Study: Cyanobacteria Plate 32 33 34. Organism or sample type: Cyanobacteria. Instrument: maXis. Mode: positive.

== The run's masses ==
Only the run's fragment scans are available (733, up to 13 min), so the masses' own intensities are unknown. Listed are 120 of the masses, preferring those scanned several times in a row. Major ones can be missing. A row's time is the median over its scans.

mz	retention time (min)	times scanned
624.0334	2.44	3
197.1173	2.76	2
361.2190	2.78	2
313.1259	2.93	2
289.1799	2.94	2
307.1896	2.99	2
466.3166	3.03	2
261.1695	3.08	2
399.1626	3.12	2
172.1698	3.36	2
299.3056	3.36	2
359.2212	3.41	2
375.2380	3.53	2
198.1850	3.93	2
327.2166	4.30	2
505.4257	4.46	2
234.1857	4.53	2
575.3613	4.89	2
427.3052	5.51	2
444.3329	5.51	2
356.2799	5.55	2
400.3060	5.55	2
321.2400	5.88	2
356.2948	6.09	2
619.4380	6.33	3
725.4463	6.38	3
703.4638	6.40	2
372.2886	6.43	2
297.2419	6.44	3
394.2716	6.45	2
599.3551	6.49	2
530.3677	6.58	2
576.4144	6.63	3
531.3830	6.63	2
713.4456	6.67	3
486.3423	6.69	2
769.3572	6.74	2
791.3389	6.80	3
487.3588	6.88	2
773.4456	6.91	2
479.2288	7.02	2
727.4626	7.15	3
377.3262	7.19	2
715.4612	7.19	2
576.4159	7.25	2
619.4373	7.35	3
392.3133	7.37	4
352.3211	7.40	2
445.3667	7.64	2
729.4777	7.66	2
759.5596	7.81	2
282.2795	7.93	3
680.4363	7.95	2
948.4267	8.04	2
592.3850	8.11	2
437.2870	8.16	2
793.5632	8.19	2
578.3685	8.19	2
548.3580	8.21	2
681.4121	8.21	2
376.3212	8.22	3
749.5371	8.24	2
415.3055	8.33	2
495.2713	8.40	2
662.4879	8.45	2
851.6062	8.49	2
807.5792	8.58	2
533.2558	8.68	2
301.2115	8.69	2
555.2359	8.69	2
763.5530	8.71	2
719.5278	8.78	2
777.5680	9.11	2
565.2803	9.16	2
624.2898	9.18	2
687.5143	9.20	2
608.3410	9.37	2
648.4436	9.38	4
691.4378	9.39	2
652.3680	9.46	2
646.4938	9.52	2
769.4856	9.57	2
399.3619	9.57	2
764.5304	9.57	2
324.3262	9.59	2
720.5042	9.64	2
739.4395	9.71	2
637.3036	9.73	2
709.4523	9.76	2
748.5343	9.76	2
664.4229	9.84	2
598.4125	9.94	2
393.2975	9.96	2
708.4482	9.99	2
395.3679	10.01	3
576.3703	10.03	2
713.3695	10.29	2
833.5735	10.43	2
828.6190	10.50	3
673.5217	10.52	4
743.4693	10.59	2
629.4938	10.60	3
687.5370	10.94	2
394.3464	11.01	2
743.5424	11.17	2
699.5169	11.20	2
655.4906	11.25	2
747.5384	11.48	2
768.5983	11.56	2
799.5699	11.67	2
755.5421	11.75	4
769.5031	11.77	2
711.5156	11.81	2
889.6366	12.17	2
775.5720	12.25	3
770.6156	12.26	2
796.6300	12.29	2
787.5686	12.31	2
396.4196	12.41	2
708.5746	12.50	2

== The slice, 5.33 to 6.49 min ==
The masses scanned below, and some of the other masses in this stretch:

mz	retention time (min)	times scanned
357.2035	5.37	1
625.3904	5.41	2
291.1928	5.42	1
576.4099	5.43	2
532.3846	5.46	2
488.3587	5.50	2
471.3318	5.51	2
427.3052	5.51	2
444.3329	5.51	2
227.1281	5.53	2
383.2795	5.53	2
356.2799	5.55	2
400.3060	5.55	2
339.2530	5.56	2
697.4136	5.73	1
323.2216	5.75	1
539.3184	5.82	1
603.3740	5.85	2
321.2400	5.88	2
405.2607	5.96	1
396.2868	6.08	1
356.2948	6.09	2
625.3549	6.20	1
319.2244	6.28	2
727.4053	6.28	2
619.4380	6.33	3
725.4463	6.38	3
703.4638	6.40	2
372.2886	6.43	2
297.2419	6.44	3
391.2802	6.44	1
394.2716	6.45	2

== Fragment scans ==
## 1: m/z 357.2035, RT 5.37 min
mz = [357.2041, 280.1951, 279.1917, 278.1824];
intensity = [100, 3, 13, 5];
Best ion formula, uncertain: C20H30NaO4+. This scan alone may not settle the call.

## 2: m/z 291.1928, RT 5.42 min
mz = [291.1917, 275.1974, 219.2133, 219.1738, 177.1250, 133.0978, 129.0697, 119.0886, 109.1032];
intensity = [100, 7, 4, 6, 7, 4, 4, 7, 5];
Best ion formula, uncertain: C16H28NaO3+.

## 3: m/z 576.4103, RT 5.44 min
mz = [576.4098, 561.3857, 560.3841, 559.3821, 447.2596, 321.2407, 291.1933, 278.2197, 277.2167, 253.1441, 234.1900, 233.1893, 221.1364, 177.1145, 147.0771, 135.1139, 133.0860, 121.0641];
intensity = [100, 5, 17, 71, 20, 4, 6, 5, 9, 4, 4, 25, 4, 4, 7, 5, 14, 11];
[M+NH4]+ of C30H54O9, probably Anapoe-X-114, CC(C)(C)CC(C)(C)c1ccc(OCCOCCOCCOCCOCCOCCOCCOCCO)cc1. (p = 0.73). Likely class: Benzene and substituted derivatives.
Possible structures for C30H54O9 [M+NH4]+ (probability):
- Anapoe-X-114, CC(C)(C)CC(C)(C)c1ccc(OCCOCCOCCOCCOCCOCCOCCOCCO)cc1 (73%)
- CCCCCCCCc1ccc(OCCOCCOCCOCCOCCOCCOCCOCCO)cc1 (4%)
- none of these (23%)
Peak assignments:
- m/z 576.4098 C30H58NO9+ (precursor)
- m/z 559.3821 C30H55O9+ (loss of NH3)
- m/z 447.2596 C22H39O9+ from *c1ccc(OCCOCCOCCOCCOCCOCCOCCOCCO)cc1
- m/z 291.1933 C18H27O3+
- m/z 277.2167 C18H29O2+ from *CCOCCOc1ccc(C(C)(C)CC(C)(C)C)cc1
- m/z 253.1441 C14H21O4+
- m/z 233.1893 C16H25O+ from *CCOc1ccc(C(C)(C)CC(C)(C)C)cc1
- m/z 133.0860 C6H13O3+ from *CCOCCOCCO
- m/z 121.0641 C8H9O+

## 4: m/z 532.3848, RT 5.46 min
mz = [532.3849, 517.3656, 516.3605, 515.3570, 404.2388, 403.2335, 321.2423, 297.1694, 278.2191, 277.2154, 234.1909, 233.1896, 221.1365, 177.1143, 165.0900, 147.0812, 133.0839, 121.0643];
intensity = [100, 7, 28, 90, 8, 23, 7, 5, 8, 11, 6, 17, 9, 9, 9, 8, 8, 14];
[M+NH4]+ of C28H50O8, probably CC(C)(C)CC(C)(C)c1ccc(OCCOCCOCCOCCOCCOCCOCCO)cc1. (p = 0.75). Likely class: Benzene and substituted derivatives.
Possible structures for C28H50O8 [M+NH4]+ (probability):
- CC(C)(C)CC(C)(C)c1ccc(OCCOCCOCCOCCOCCOCCOCCO)cc1 (75%)
- CCCCCC(C)(C)c1ccc(OCCOCCOCCOCCOCCOCCOCCO)cc1 (4%)
- none of these (21%)
Peak assignments:
- m/z 532.3849 C28H54NO8+ (precursor)
- m/z 515.3570 C28H51O8+ (loss of NH3)
- m/z 403.2335 C20H35O8+ from *c1ccc(OCCOCCOCCOCCOCCOCCOCCO)cc1
- m/z 277.2154 C18H29O2+ from *CCOCCOc1ccc(C(C)(C)CC(C)(C)C)cc1
- m/z 233.1896 C16H25O+ from *CCOc1ccc(C(C)(C)CC(C)(C)C)cc1
- m/z 165.0900 C10H13O2+
- m/z 147.0812 C10H11O+
- m/z 121.0643 C8H9O+

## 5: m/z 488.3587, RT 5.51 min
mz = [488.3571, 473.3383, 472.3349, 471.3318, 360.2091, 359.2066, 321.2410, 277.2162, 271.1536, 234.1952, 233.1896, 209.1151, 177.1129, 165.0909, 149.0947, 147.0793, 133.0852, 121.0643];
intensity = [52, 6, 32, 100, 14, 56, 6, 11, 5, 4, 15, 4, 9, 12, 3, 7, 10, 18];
[M+NH4]+ of C26H46O7, probably CC(C)(C)CC(C)(C)c1ccc(OCCOCCOCCOCCOCCOCCO)cc1. (p = 0.75). Likely class: Benzene and substituted derivatives.
Possible structures for C26H46O7 [M+NH4]+ (probability):
- CC(C)(C)CC(C)(C)c1ccc(OCCOCCOCCOCCOCCOCCO)cc1 (75%)
- none of these (25%)
Peak assignments:
- m/z 488.3571 C26H50NO7+ (precursor)
- m/z 471.3318 C26H47O7+ (loss of NH3)
- m/z 359.2066 C18H31O7+ from *c1ccc(OCCOCCOCCOCCOCCOCCO)cc1
- m/z 271.1536 C14H23O5+
- m/z 233.1896 C16H25O+ from *CCOc1ccc(C(C)(C)CC(C)(C)C)cc1
- m/z 165.0909 C10H13O2+
- m/z 147.0793 C10H11O+
- m/z 121.0643 C8H9O+

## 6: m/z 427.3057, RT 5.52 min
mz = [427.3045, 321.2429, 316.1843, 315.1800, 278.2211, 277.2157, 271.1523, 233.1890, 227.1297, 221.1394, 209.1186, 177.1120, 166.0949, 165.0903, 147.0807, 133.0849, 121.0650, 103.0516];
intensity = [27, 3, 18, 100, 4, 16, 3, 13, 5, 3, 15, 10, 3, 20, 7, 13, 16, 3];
[M+H]+ of C24H42O6, probably CC(C)(C)CC(C)(C)c1ccc(OCCOCCOCCOCCOCCO)cc1. (p = 0.72). Likely class: Benzene and substituted derivatives.
Possible structures for C24H42O6 [M+H]+ (probability):
- CC(C)(C)CC(C)(C)c1ccc(OCCOCCOCCOCCOCCO)cc1 (72%)
- none of these (28%)
Peak assignments:
- m/z 427.3045 C24H43O6+ (precursor)
- m/z 315.1800 C16H27O6+ from *c1ccc(OCCOCCOCCOCCOCCO)cc1
- m/z 277.2157 C18H29O2+ from *CCOCCOc1ccc(C(C)(C)CC(C)(C)C)cc1
- m/z 233.1890 C16H25O+ from *CCOc1ccc(C(C)(C)CC(C)(C)C)cc1
- m/z 209.1186 C12H17O3+
- m/z 165.0903 C10H13O2+
- m/z 147.0807 C10H11O+
- m/z 121.0650 C8H9O+

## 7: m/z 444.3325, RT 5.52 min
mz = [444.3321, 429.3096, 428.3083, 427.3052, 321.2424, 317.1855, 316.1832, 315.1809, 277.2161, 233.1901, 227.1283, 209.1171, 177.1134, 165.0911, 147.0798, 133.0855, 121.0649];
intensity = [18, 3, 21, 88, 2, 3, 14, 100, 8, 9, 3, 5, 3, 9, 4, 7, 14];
Appears at about the same time as scan 6, and the two masses fit one molecule, C24H42O6, as [M+H]+ there and [M+NH4]+ here. [M+NH4]+ of C24H42O6, probably CC(C)(C)CC(C)(C)c1ccc(OCCOCCOCCOCCOCCO)cc1. (p = 0.75). Likely class: Benzene and substituted derivatives.
Possible structures for C24H42O6 [M+NH4]+ (probability):
- CC(C)(C)CC(C)(C)c1ccc(OCCOCCOCCOCCOCCO)cc1 (75%)
- CCCCCC(C)(C)c1ccc(OCCOCCOCCOCCOCCO)cc1 (5%)
- none of these (20%)
Peak assignments:
- m/z 444.3321 C24H46NO6+ (precursor)
- m/z 427.3052 C24H43O6+ (loss of NH3)
- m/z 315.1809 C16H27O6+ from *c1ccc(OCCOCCOCCOCCOCCO)cc1
- m/z 233.1901 C16H25O+ from *CCOc1ccc(C(C)(C)CC(C)(C)C)cc1
- m/z 209.1171 C12H17O3+
- m/z 165.0911 C10H13O2+
- m/z 121.0649 C8H9O+

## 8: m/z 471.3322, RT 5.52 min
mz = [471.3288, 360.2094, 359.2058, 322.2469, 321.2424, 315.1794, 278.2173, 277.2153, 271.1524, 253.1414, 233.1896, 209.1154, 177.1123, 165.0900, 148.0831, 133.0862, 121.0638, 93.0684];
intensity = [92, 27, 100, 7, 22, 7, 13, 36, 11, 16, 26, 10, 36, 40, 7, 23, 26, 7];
Comes out with scan 5, and the two masses fit one molecule, C26H46O7, as [M+NH4]+ there and [M+H]+ here. [M+H]+ of C26H46O7; best candidate, uncertain: CC(C)(C)CC(C)(C)c1ccc(OCCOCCOCCOCCOCCOCCO)cc1. (p = 0.58).
Possible structures for C26H46O7 [M+H]+ (probability):
- CC(C)(C)CC(C)(C)c1ccc(OCCOCCOCCOCCOCCOCCO)cc1 (58%)
- none of these (42%)
Peak assignments:
- m/z 471.3288 C26H47O7+ (precursor)
- m/z 359.2058 C18H31O7+
- m/z 321.2424 C20H33O3+
- m/z 315.1794 C16H27O6+
- m/z 277.2153 C18H29O2+
- m/z 271.1524 C14H23O5+
- m/z 233.1896 C16H25O+
- m/z 165.0900 C10H13O2+
- m/z 121.0638 C8H9O+

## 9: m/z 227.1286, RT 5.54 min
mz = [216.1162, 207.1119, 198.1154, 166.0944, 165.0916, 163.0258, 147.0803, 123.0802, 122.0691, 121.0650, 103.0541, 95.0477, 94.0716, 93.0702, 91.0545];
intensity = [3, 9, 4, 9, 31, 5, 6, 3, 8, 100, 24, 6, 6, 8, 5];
[M+H]+ of C12H18O4; best candidate, uncertain: 2-[2-(2-phenoxyethoxy)ethoxy]ethanol, OCCOCCOCCOc1ccccc1. (p = 0.51).
Possible structures for C12H18O4 [M+H]+ (probability):
- 2-[2-(2-phenoxyethoxy)ethoxy]ethanol, OCCOCCOCCOc1ccccc1 (51%)
- none of these (49%)
Peak assignments:
- m/z 165.0916 C10H13O2+ (loss of C2H6O2)
- m/z 147.0803 C10H11O+
- m/z 121.0650 C8H9O+
- m/z 103.0541 C8H7+
- m/z 93.0702 C7H9+
- m/z 91.0545 C7H7+

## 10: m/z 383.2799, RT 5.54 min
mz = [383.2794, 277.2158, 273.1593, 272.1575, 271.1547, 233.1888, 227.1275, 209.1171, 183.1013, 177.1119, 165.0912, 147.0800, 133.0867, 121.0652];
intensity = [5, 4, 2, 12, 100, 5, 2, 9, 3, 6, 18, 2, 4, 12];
[M+H]+ of C22H38O5; best candidate, uncertain: Triton X-45(n=4), CC(C)(C)CC(C)(C)c1ccc(OCCOCCOCCOCCO)cc1. (p = 0.70). Likely class: Benzene and substituted derivatives.
Possible structures for C22H38O5 [M+H]+ (probability):
- Triton X-45(n=4), CC(C)(C)CC(C)(C)c1ccc(OCCOCCOCCOCCO)cc1 (70%)
- CCCCCC(C)(C)c1ccc(OCCOCCOCCOCCO)cc1 (4%)
- none of these (26%)
Peak assignments:
- m/z 383.2794 C22H39O5+ (precursor)
- m/z 271.1547 C14H23O5+
- m/z 233.1888 C16H25O+
- m/z 209.1171 C12H17O3+
- m/z 165.0912 C10H13O2+
- m/z 121.0652 C8H9O+

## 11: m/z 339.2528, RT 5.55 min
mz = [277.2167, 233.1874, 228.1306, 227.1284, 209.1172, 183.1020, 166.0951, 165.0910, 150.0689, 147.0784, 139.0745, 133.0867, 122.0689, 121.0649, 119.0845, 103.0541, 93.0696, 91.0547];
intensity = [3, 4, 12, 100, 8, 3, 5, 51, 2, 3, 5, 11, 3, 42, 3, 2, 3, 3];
[M+H]+ of C20H34O4; best candidate, uncertain: CC(C)(C)CC(C)(C)c1ccc(OCCOCCOCCO)cc1. (p = 0.67).
Possible structures for C20H34O4 [M+H]+ (probability):
- CC(C)(C)CC(C)(C)c1ccc(OCCOCCOCCO)cc1 (67%)
- CCCCCC(C)(C)c1ccc(OCCOCCOCCO)cc1 (3%)
- none of these (30%)
Peak assignments:
- m/z 227.1284 C12H19O4+
- m/z 209.1172 C12H17O3+
- m/z 165.0910 C10H13O2+
- m/z 139.0745 C8H11O2+
- m/z 121.0649 C8H9O+

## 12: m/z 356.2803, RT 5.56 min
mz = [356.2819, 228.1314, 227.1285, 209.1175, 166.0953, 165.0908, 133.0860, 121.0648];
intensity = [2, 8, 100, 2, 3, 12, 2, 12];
Comes out with scan 11, and the two masses fit one molecule, C20H34O4, as [M+H]+ there and [M+NH4]+ here. So this ion is probably C20H38NO4+.
Peak assignments:
- m/z 356.2819 C20H38NO4+ (precursor)
- m/z 227.1285 C12H19O4+
- m/z 165.0908 C10H13O2+
- m/z 121.0648 C8H9O+

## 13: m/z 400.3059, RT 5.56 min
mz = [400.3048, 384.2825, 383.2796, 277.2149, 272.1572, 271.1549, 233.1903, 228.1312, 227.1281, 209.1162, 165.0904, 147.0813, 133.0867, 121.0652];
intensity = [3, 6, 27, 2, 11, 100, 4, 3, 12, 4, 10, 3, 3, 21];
Appears at about the same time as scan 10, and the two masses fit one molecule, C22H38O5, as [M+H]+ there and [M+NH4]+ here. [M+NH4]+ of C22H38O5; best candidate, uncertain: Triton X-45(n=4), CC(C)(C)CC(C)(C)c1ccc(OCCOCCOCCOCCO)cc1. (p = 0.67).
Possible structures for C22H38O5 [M+NH4]+ (probability):
- Triton X-45(n=4), CC(C)(C)CC(C)(C)c1ccc(OCCOCCOCCOCCO)cc1 (67%)
- CCCCCC(C)(C)c1ccc(OCCOCCOCCOCCO)cc1 (3%)
- none of these (30%)
Peak assignments:
- m/z 400.3048 C22H42NO5+ (precursor)
- m/z 383.2796 C22H39O5+ (loss of NH3)
- m/z 271.1549 C14H23O5+
- m/z 227.1281 C12H19O4+
- m/z 209.1162 C12H17O3+
- m/z 165.0904 C10H13O2+
- m/z 121.0652 C8H9O+

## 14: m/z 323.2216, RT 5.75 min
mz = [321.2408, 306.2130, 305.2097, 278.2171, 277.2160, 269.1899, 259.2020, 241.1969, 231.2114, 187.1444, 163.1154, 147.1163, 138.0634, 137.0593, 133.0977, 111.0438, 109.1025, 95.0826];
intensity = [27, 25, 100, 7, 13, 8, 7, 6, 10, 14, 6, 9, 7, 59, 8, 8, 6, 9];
C19H31O4+; most likely C19H30O4 as [M+H]+. No structure assigned. (p = 0.81).
Possible structures for C19H30O4 [M+H]+ (probability):
- 8-Gingerol, CCCCCCCC(O)CC(=O)CCc1ccc(O)c(OC)c1 (22%)
- none of these (78%)
Peak assignments:
- m/z 305.2097 C19H29O3+ (loss of H2O)
- m/z 277.2160 C18H29O2+ (loss of CH2O2)
- m/z 269.1899 C19H25O+ (loss of 3 H2O)
- m/z 231.2114 C17H27+ (loss of C2H4O4)
- m/z 147.1163 C11H15+
- m/z 137.0593 C8H9O2+
- m/z 111.0438 C6H7O2+

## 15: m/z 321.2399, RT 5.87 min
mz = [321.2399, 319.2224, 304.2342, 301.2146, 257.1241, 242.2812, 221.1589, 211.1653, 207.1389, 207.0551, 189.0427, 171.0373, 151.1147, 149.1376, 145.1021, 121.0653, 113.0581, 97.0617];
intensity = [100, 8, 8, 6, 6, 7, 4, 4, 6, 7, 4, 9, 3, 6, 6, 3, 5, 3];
Best ion formula, uncertain: C18H34NaO3+. This scan alone may not settle the call.

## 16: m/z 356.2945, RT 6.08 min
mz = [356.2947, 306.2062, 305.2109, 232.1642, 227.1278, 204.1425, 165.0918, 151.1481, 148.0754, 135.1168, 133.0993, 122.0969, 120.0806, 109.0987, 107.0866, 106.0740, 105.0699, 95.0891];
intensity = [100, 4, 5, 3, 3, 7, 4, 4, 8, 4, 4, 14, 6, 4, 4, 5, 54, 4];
C24H38NO+; most likely C24H37NO as [M+H]+. No structure assigned. (p = 0.91). Likely class: Fatty Acyls.
Peak assignments:
- m/z 356.2947 C24H38NO+ (precursor)
- m/z 151.1481 C11H19+
- m/z 148.0754 C9H10NO+
- m/z 135.1168 C10H15+
- m/z 122.0969 C8H12N+
- m/z 120.0806 C8H10N+
- m/z 107.0866 C8H11+
- m/z 105.0699 C8H9+

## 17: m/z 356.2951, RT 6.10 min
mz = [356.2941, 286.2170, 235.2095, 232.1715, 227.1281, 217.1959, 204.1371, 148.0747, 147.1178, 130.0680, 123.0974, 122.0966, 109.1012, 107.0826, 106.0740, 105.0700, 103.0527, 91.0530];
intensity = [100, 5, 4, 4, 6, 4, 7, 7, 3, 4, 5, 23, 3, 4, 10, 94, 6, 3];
C24H38NO+; most likely C24H37NO as [M+H]+. No structure assigned. (p = 0.92).
Peak assignments:
- m/z 356.2941 C24H38NO+ (precursor)
- m/z 286.2170 C19H28NO+ (loss of C5H10)
- m/z 217.1959 C16H25+
- m/z 204.1371 C13H18NO+
- m/z 148.0747 C9H10NO+
- m/z 122.0966 C8H12N+
- m/z 105.0700 C8H9+

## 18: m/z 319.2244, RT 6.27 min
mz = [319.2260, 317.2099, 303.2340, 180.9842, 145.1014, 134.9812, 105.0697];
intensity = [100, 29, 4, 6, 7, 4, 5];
C18H32NaO3+; most likely C18H32O3 as [M+Na]+. No structure assigned.

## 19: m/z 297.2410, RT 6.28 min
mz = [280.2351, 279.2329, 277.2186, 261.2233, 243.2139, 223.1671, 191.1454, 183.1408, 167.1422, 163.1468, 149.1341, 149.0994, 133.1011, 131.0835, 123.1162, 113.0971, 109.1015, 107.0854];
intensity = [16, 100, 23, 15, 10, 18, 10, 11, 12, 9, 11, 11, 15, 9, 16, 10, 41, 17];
Best ion formula, uncertain: C18H33O3+. (p = 0.82).
Peak assignments:
- m/z 279.2329 C18H31O2+ (loss of H2O)
- m/z 167.1422 C11H19O+
- m/z 133.1011 C10H13+
- m/z 123.1162 C9H15+
- m/z 113.0971 C7H13O+
- m/z 109.1015 C8H13+
- m/z 107.0854 C8H11+

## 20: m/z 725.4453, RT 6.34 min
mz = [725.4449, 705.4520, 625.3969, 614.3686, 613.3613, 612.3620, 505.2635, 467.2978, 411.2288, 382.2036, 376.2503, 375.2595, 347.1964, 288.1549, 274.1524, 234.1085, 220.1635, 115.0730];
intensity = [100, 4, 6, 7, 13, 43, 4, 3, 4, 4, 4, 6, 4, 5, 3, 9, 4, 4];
C38H62N4NaO8+; most likely C38H62N4O8 as [M+Na]+. No structure assigned. (p = 0.94). Likely class: Peptidomimetics.
Possible structures for C38H62N4O8 [M+Na]+ (probability):
- C#CCCCC1OC(=O)C(C(C)C)N(C)C(=O)C2CCCN2C(=O)C(C(C)CC)OC(=O)C(C(C)CC)N(C)C(=O)C(C(C)C)NC(=O)C1C (in silico) (7%)
- C#CCCCCC1OC(=O)C(C(C)C)N(C)C(=O)C2CCCN2C(=O)C(C(C)CC)OC(=O)C(C(C)C)N(C)C(=O)C(C(C)C)NC(=O)C1C (in silico) (6%)
- none of these (87%)
Peak assignments:
- m/z 725.4449 C38H62N4NaO8+ (precursor)
- m/z 411.2288 C24H31N2O4+
- m/z 274.1524 C13H21N3NaO2+

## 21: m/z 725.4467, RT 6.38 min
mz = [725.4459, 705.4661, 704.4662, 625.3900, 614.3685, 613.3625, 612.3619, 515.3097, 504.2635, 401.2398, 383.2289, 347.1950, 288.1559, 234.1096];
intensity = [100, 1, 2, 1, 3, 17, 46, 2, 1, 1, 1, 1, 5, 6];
C38H62N4NaO8+; most likely C38H62N4O8 as [M+Na]+. No structure assigned. (p = 0.98). Likely class: Peptidomimetics.
Possible structures for C38H62N4O8 [M+Na]+ (probability):
- C#CCCCC1OC(=O)C(C(C)C)N(C)C(=O)C2CCCN2C(=O)C(C(C)CC)OC(=O)C(C(C)CC)N(C)C(=O)C(C(C)C)NC(=O)C1C (in silico) (7%)
- C#CCCCCC1OC(=O)C(C(C)C)N(C)C(=O)C2CCCN2C(=O)C(C(C)CC)OC(=O)C(C(C)C)N(C)C(=O)C(C(C)C)NC(=O)C1C (in silico) (6%)
- none of these (87%)

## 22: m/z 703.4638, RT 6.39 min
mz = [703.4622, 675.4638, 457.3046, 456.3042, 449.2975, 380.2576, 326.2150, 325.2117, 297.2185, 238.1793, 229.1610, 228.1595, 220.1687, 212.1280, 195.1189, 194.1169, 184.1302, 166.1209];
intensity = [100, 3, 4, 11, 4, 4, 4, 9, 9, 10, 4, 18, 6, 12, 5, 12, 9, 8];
Comes out with scan 20, and the two masses fit one molecule, C38H62N4O8, as [M+Na]+ there and [M+H]+ here. [M+H]+ of C38H62N4O8; probably veraguamide D, C#CCCCC1OC(=O)C(C(C)CC)N(C)C(=O)C2CCCN2C(=O)C(C(C)CC)OC(=O)C(C(C)C)N(C)C(=O)C(C(C)C)N=C(O)C1C or a near isomer. (p = 0.84). Likely class: Peptidomimetics.
Peak assignments:
- m/z 703.4622 C38H63N4O8+ (precursor)
- m/z 456.3042 C23H42N3O6+
- m/z 449.2975 C20H41N4O7+
- m/z 380.2576 C25H34NO2+
- m/z 325.2117 C17H29N2O4+
- m/z 297.2185 C16H29N2O3+
- m/z 238.1793 C14H24NO2+
- m/z 228.1595 C12H22NO3+
- m/z 220.1687 C14H22NO+
- m/z 212.1280 C11H18NO3+
- m/z 194.1169 C11H16NO2+
- m/z 166.1209 C8H14N4+•

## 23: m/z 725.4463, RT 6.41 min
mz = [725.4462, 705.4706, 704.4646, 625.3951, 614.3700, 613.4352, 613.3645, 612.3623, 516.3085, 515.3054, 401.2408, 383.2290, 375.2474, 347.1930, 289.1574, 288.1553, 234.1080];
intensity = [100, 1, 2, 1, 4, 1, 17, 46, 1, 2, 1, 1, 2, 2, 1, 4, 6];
Elutes with scan 22, and together they fit one molecule, C38H62N4O8, as [M+H]+ there and [M+Na]+ here. The ion is then C38H62N4NaO8+.
Possible structures for C38H62N4O8 [M+Na]+ (probability):
- C#CCCCC1OC(=O)C(C(C)C)N(C)C(=O)C2CCCN2C(=O)C(C(C)CC)OC(=O)C(C(C)CC)N(C)C(=O)C(C(C)C)NC(=O)C1C (in silico) (7%)
- C#CCCCCC1OC(=O)C(C(C)C)N(C)C(=O)C2CCCN2C(=O)C(C(C)CC)OC(=O)C(C(C)C)N(C)C(=O)C(C(C)C)NC(=O)C1C (in silico) (6%)
- none of these (87%)
Peak assignments:
- m/z 725.4462 C38H62N4NaO8+ (precursor)
- m/z 234.1080 C8H16N3O5+

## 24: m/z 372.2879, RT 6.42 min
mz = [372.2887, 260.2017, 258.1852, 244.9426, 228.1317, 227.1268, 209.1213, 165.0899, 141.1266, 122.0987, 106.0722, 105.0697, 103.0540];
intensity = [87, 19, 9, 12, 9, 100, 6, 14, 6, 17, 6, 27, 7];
Best ion formula, uncertain: C24H38NO2+. This scan alone may not settle the call.

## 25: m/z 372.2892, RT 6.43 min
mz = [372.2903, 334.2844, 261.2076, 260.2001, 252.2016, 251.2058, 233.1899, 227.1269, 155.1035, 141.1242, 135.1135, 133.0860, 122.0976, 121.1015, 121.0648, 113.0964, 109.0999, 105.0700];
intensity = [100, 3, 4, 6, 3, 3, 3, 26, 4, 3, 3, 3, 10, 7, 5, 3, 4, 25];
Best ion formula, uncertain: C24H38NO2+.

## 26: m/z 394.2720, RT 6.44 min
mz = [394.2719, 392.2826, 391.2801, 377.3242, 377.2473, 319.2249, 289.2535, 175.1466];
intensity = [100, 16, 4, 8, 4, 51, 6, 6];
The ion is C24H37NNaO2+. Another ion of the same compound would help confirm this. (p = 0.92).
Peak assignments:
- m/z 394.2719 C24H37NNaO2+ (precursor)
- m/z 377.2473 C24H34NaO2+ (loss of NH3)
- m/z 319.2249 C21H30NNa+•
- m/z 289.2535 C20H33O+

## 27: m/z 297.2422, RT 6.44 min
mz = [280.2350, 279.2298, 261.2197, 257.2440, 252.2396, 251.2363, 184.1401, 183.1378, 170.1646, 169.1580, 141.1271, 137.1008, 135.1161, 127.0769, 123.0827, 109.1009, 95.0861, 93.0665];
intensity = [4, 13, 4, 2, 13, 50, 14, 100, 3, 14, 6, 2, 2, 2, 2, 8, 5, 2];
The ion is C18H33O3+. (p = 0.99).
Peak assignments:
- m/z 279.2298 C18H31O2+ (loss of H2O)
- m/z 251.2363 C17H31O+ (loss of CH2O2)
- m/z 183.1378 C11H19O2+
- m/z 169.1580 C11H21O+
- m/z 141.1271 C9H17O+
- m/z 109.1009 C8H13+
- m/z 95.0861 C7H11+

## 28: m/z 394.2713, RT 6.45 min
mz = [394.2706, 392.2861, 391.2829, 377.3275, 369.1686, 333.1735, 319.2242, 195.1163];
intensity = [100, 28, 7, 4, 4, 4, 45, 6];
Best ion formula, uncertain: C24H37NNaO2+. Another ion of the same compound would help confirm this.

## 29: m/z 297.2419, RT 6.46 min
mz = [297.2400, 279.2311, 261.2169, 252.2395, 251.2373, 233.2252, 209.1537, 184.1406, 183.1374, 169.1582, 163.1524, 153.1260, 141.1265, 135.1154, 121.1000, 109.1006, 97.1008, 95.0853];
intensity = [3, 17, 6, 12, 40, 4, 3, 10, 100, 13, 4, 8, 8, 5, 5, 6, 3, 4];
The ion is C18H33O3+. (p = 0.99).
Peak assignments:
- m/z 297.2400 C18H33O3+ (precursor)
- m/z 279.2311 C18H31O2+ (loss of H2O)
- m/z 251.2373 C17H31O+ (loss of CH2O2)
- m/z 183.1374 C11H19O2+
- m/z 169.1582 C11H21O+
- m/z 141.1265 C9H17O+
- m/z 109.1006 C8H13+
- m/z 95.0853 C7H11+

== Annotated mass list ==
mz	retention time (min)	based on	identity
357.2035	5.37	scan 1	tentatively C20H30NaO4+
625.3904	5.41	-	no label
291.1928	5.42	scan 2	tentatively C16H28NaO3+
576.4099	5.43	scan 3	likely Anapoe-X-114, C30H54O9 [M+NH4]+, usually a lab contaminant
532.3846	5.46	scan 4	likely CC(C)(C)CC(C)(C)c1ccc(OCCOCCOCCOCCOCCOCCOCCO)cc1, C28H50O8 [M+NH4]+, usually a lab contaminant
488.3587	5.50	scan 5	likely CC(C)(C)CC(C)(C)c1ccc(OCCOCCOCCOCCOCCOCCO)cc1, C26H46O7 [M+NH4]+, usually a lab contaminant
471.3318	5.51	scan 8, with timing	probably [M+H]+ of the molecule that gives 488.3587 (C26H46O7), usually a lab contaminant
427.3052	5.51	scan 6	likely CC(C)(C)CC(C)(C)c1ccc(OCCOCCOCCOCCOCCO)cc1, C24H42O6 [M+H]+, usually a lab contaminant
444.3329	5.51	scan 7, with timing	probably [M+NH4]+ of the molecule that gives 427.3052 (likely CC(C)(C)CC(C)(C)c1ccc(OCCOCCOCCOCCOCCO)cc1), usually a lab contaminant
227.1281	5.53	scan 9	tentatively 2-[2-(2-phenoxyethoxy)ethoxy]ethanol, C12H18O4 [M+H]+, usually a lab contaminant
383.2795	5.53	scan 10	tentatively Triton X-45(n=4), C22H38O5 [M+H]+, usually a lab contaminant
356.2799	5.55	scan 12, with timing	probably [M+NH4]+ of the molecule that gives 339.2530 (tentatively CC(C)(C)CC(C)(C)c1ccc(OCCOCCOCCO)cc1), usually a lab contaminant
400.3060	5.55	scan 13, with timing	probably [M+NH4]+ of the molecule that gives 383.2795 (tentatively Triton X-45(n=4)), usually a lab contaminant
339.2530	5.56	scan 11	tentatively CC(C)(C)CC(C)(C)c1ccc(OCCOCCOCCO)cc1, C20H34O4 [M+H]+, usually a lab contaminant
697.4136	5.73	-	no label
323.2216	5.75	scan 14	probably C19H30O4 [M+H]+
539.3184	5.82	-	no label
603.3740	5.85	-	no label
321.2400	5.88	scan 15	tentatively C18H34NaO3+
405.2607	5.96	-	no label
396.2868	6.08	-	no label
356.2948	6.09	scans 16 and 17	probably C24H37NO [M+H]+
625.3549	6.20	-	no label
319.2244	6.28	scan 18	probably C18H32O3 [M+Na]+
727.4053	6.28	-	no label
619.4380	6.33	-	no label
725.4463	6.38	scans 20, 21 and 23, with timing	probably [M+Na]+ of the molecule that gives 703.4638 (likely veraguamide D or an isomer)
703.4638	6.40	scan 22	likely veraguamide D or an isomer, C38H62N4O8 [M+H]+
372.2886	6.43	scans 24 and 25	tentatively C24H38NO2+
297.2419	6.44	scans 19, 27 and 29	tentatively C18H33O3+
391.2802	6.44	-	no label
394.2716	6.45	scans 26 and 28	probably C24H37NNaO2+

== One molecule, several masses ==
- At 5.50 min, 2 masses probably come from one molecule, likely CC(C)(C)CC(C)(C)c1ccc(OCCOCCOCCOCCOCCOCCO)cc1 (C26H46O7), usually a lab contaminant: 488.3587 [M+NH4]+ and 471.3318 [M+H]+.
- At 5.51 min, 2 masses probably come from one molecule, likely CC(C)(C)CC(C)(C)c1ccc(OCCOCCOCCOCCOCCO)cc1 (C24H42O6), usually a lab contaminant: 427.3052 [M+H]+ and 444.3329 [M+NH4]+.
- At 5.53 min, 2 masses probably come from one molecule, tentatively Triton X-45(n=4) (C22H38O5), usually a lab contaminant: 383.2795 [M+H]+ and 400.3060 [M+NH4]+.
- At 5.56 min, 2 masses probably come from one molecule, tentatively CC(C)(C)CC(C)(C)c1ccc(OCCOCCOCCO)cc1 (C20H34O4), usually a lab contaminant: 339.2530 [M+H]+ and 356.2799 [M+NH4]+.
- At 6.40 min, 2 masses probably come from one molecule, likely veraguamide D or an isomer (C38H62N4O8): 703.4638 [M+H]+ and 725.4463 [M+Na]+.